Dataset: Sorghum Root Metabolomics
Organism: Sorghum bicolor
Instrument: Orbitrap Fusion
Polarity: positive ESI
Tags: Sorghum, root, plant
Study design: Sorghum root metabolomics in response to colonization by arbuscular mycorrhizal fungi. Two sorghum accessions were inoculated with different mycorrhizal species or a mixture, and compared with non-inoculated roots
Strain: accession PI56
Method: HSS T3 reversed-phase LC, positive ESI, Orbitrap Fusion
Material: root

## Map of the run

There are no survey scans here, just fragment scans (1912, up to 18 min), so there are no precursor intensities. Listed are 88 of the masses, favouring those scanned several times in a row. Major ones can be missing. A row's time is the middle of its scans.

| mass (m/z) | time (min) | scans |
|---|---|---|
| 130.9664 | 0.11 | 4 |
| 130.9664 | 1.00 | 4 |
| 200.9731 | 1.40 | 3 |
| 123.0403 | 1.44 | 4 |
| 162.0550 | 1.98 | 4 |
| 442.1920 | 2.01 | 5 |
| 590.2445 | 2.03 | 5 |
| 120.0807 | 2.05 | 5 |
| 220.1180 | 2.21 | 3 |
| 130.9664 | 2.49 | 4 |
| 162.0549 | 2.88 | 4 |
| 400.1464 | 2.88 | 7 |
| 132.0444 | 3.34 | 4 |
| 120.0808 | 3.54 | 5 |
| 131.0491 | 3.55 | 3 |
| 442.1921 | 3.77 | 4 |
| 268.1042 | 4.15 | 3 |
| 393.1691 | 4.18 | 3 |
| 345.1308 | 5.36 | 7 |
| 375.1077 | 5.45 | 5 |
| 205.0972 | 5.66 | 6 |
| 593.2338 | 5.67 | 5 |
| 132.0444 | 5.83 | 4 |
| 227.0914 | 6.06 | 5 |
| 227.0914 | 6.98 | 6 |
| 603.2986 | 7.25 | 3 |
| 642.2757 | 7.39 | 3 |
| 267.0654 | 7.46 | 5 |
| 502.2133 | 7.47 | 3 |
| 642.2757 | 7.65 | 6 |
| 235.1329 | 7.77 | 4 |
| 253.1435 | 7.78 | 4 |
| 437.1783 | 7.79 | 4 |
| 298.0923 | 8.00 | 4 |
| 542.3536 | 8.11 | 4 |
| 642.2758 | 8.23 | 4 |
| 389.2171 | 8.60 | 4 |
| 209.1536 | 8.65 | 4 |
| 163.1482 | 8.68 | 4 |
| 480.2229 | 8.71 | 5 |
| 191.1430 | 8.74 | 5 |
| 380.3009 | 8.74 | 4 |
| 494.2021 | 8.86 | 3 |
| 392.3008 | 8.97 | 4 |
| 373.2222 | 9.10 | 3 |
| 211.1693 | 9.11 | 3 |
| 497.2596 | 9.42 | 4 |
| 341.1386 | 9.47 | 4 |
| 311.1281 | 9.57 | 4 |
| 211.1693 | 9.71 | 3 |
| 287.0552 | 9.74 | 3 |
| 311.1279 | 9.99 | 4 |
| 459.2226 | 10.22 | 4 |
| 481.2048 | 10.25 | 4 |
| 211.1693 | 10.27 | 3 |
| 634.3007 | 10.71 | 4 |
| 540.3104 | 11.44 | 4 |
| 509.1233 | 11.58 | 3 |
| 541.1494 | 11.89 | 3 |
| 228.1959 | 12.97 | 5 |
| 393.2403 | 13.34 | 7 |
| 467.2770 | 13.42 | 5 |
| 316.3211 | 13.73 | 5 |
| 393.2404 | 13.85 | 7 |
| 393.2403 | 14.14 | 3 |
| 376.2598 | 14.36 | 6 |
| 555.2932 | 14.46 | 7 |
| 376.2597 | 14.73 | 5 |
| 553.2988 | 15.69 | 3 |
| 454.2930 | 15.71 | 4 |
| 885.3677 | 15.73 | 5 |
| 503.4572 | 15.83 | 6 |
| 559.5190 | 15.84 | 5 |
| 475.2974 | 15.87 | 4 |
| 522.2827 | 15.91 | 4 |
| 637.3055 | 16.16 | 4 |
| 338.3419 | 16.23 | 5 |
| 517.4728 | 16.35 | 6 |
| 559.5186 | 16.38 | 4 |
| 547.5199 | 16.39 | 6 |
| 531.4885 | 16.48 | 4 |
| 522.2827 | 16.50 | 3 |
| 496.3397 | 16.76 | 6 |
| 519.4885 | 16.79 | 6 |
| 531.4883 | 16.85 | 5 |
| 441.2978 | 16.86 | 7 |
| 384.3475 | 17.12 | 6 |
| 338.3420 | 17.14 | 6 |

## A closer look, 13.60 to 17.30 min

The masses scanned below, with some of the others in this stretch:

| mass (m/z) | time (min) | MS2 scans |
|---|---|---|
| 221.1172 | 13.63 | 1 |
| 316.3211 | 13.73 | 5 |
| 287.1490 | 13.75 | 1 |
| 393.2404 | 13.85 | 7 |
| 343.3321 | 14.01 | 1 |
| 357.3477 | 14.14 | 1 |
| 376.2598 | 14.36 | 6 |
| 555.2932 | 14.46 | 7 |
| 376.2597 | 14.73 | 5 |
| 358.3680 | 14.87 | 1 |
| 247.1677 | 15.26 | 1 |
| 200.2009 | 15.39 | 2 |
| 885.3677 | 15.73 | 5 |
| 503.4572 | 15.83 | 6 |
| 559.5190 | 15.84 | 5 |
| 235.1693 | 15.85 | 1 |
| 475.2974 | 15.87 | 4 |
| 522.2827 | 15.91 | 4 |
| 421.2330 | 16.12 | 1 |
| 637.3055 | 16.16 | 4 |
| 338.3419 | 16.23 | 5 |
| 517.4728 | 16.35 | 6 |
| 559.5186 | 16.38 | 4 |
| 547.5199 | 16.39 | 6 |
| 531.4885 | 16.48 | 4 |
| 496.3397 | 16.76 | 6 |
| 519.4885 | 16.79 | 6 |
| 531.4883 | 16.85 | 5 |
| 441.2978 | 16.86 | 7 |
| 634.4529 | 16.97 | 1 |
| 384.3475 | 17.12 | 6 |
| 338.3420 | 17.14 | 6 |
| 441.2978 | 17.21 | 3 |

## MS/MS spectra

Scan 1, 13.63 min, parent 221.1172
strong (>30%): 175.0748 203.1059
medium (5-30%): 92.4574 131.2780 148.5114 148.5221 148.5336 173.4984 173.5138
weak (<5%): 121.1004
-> Likely formula C13H16O3 ([M+H]+, ion C13H17O3+). Confidence 0.90.
Fragment ions:
203.1059 = C13H15O2+ (loss of H2O)
175.0748 = C11H11O2+ (loss of C2H6O)
121.1004 = C9H13+
Candidates for C13H16O3 [M+H]+, with the chance of each:
Ethyl 2-benzylacetoacetate, CCOC(=O)C(Cc1ccccc1)C(C)=O (10%)
Cc1cc2c(c(C)c1CCCO)C(=O)OC2 (in silico) (3%)
other (87%)

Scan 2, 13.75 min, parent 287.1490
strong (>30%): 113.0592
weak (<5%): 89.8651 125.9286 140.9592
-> [M+H]+ of C14H22O6; best candidate, uncertain: C=C(C)C(=O)OCCOCCOCCOC(=O)C(=C)C. Confidence 0.69.
Fragment ions:
113.0592 = C6H9O2+
Candidates for C14H22O6 [M+H]+, with the chance of each:
C=C(C)C(=O)OCCOCCOCCOC(=O)C(=C)C (69%)
other (31%)

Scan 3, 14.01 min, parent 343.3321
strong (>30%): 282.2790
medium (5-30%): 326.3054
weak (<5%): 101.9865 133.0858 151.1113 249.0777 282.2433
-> Likely formula C20H42N2O2 ([M+H]+, ion C20H43N2O2+). Confidence 0.98.
Fragment ions:
282.2790 = C18H36NO+ (loss of C2H7NO)
Candidates for C20H42N2O2 [M+H]+, with the chance of each:
N-[2-(2-hydroxyethylamino)ethyl]hexadecanamide, CCCCCCCCCCCCCCCC(=O)NCCNCCO (16%)
CCCCCCCCCCCCCCCC(=O)N(CCN)CCO (in silico) (6%)
other (78%)

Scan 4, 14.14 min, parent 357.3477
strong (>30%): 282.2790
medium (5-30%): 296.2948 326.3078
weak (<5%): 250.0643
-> Likely formula C21H44N2O2 ([M+H]+, ion C21H45N2O2+). Confidence 0.97.
Fragment ions:
282.2790 = C18H36NO+ (loss of C3H9NO)
Candidates for C21H44N2O2 [M+H]+, with the chance of each:
N-[2-[2-hydroxyethyl(methyl)amino]ethyl]hexadecanamide, CCCCCCCCCCCCCCCC(=O)NCCN(C)CCO (39%)
other (61%)

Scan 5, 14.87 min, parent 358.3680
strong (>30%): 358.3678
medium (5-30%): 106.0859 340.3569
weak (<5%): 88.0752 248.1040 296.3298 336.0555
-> Ion formula C22H48NO2+; adduct and structure open. Confidence 1.00.
Fragment ions:
358.3678 = C22H48NO2+ precursor
340.3569 = C22H46NO+ (loss of H2O)
296.3298 = C20H42N+ (loss of C2H6O2)

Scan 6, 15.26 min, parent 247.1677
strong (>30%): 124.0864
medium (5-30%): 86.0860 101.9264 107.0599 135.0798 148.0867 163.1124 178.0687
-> Ion formula C12H19N6+; adduct and structure open. Confidence 0.99.
Fragment ions:
148.0867 = C8H10N3+ (loss of C4H9N3)
124.0864 = C6H10N3+
107.0599 = C6H7N2+

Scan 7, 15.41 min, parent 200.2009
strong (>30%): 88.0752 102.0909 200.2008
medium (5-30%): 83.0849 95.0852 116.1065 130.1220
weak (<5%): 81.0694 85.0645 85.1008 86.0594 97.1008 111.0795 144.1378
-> Likely formula C12H25NO ([M+H]+, ion C12H26NO+). Confidence 0.98.
Fragment ions:
200.2008 = C12H26NO+ precursor
130.1220 = C7H16NO+ (loss of C5H10)
116.1065 = C6H14NO+ (loss of C6H12)
102.0909 = C5H12NO+ (loss of C7H14)
95.0852 = C7H11+
88.0752 = C4H10NO+
86.0594 = C4H8NO+
83.0849 = C6H11+
81.0694 = C6H9+
Candidates for C12H25NO [M+H]+, with the chance of each:
Dodecanamide, CCCCCCCCCCCC(N)=O (44%)
N,N-Dimethyldecanamide, CCCCCCCCCC(=O)N(C)C (5%)
other (51%)

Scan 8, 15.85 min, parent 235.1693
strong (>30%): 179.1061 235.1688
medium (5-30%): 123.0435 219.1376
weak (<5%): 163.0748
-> Ion formula C15H23O2+; adduct and structure open. Confidence 1.00.
Fragment ions:
235.1688 = C15H23O2+ precursor
219.1376 = C14H19O2+ (loss of CH4)
179.1061 = C11H15O2+ (loss of C4H8)
123.0435 = C7H7O2+

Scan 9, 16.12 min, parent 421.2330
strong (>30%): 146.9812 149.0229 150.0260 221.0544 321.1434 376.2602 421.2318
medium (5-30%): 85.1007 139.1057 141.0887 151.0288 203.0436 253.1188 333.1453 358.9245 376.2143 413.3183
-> Formula C18H39O7P, ion [M+Na]+. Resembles Tri(butoxyethyl)phosphate (CCCCOCCOP(=O)(OCCOCCCC)OCCOCCCC) but not peak for peak; possibly an isomer.
Fragment ions:
421.2318 = C18H39NaO7P+ precursor
321.1434 = C12H27NaO6P+
221.0544 = C6H15NaO5P+
203.0436 = C6H13NaO4P+
146.9812 = C2H5NaO4P+
141.0887 = C6H14NaO2+

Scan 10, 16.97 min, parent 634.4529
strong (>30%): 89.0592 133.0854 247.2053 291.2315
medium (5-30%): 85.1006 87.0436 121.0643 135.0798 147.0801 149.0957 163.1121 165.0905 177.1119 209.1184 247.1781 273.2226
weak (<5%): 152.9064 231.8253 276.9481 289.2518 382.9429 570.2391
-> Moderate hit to Nonoxynol-9, O(CCOCCOCCOCCO)CCOCCOCCOCCOCCOc1ccc(CCCCCCCCC)cc1; C33H60O10 as [M+NH4]+. The formula is firmer than the structure.
Fragment ions:
291.2315 = C19H31O2+
247.2053 = C17H27O+
177.1119 = C8H17O4+
165.0905 = C10H13O2+
163.1121 = C11H15O+
149.0957 = C10H13O+
147.0801 = C10H11O+
135.0798 = C9H11O+
133.0854 = C6H13O3+
121.0643 = C8H9O+
89.0592 = C4H9O2+
87.0436 = C4H7O2+
85.1006 = C6H13+

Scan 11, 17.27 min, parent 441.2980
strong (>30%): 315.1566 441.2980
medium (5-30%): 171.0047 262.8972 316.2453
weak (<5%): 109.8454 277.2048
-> Likely formula C26H42O4 ([M+Na]+, ion C26H42NaO4+).

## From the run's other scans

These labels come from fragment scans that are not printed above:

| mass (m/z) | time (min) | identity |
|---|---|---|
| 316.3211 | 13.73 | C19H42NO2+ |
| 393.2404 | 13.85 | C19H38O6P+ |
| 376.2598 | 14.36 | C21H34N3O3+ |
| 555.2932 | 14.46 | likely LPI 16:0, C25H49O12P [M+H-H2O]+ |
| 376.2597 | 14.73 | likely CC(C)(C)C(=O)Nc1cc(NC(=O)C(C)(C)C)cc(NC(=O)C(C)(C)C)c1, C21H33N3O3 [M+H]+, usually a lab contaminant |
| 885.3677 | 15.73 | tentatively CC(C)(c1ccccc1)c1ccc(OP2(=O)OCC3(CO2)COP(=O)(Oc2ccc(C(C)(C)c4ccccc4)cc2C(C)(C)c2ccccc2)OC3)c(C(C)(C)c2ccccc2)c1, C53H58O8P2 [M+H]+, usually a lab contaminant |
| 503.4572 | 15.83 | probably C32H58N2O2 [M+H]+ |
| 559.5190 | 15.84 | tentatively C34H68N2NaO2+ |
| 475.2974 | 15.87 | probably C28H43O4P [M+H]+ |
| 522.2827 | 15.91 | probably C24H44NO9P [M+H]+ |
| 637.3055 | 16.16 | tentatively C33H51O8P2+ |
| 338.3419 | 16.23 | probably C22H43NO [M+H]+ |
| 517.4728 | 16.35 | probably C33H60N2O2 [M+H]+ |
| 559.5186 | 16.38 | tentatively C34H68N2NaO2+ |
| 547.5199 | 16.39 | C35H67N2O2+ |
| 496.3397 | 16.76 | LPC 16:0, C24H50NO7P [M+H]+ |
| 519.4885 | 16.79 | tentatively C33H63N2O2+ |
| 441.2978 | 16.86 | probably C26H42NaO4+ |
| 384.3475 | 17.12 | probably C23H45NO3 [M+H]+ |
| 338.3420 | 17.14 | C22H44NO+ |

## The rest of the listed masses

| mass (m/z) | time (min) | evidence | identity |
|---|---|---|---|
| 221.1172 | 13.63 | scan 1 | probably C13H16O3 [M+H]+ |
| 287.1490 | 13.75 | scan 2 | tentatively C=C(C)C(=O)OCCOCCOCCOC(=O)C(=C)C, C14H22O6 [M+H]+, usually a lab contaminant |
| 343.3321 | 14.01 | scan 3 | probably C20H42N2O2 [M+H]+ |
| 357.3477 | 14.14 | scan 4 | probably C21H44N2O2 [M+H]+ |
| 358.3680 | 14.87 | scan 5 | C22H48NO2+ |
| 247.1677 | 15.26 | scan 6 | C12H19N6+ |
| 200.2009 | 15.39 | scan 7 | probably C12H25NO [M+H]+ |
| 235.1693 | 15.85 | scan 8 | C15H23O2+ |
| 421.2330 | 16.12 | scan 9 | tentatively Tri(butoxyethyl)phosphate or an isomer, C18H39O7P [M+Na]+, usually a lab contaminant |
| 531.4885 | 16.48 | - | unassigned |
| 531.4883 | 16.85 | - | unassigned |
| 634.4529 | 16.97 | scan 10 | tentatively Nonoxynol-9 or an isomer, C33H60O10 [M+NH4]+, usually a lab contaminant |
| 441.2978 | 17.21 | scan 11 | probably C26H42O4 [M+Na]+ |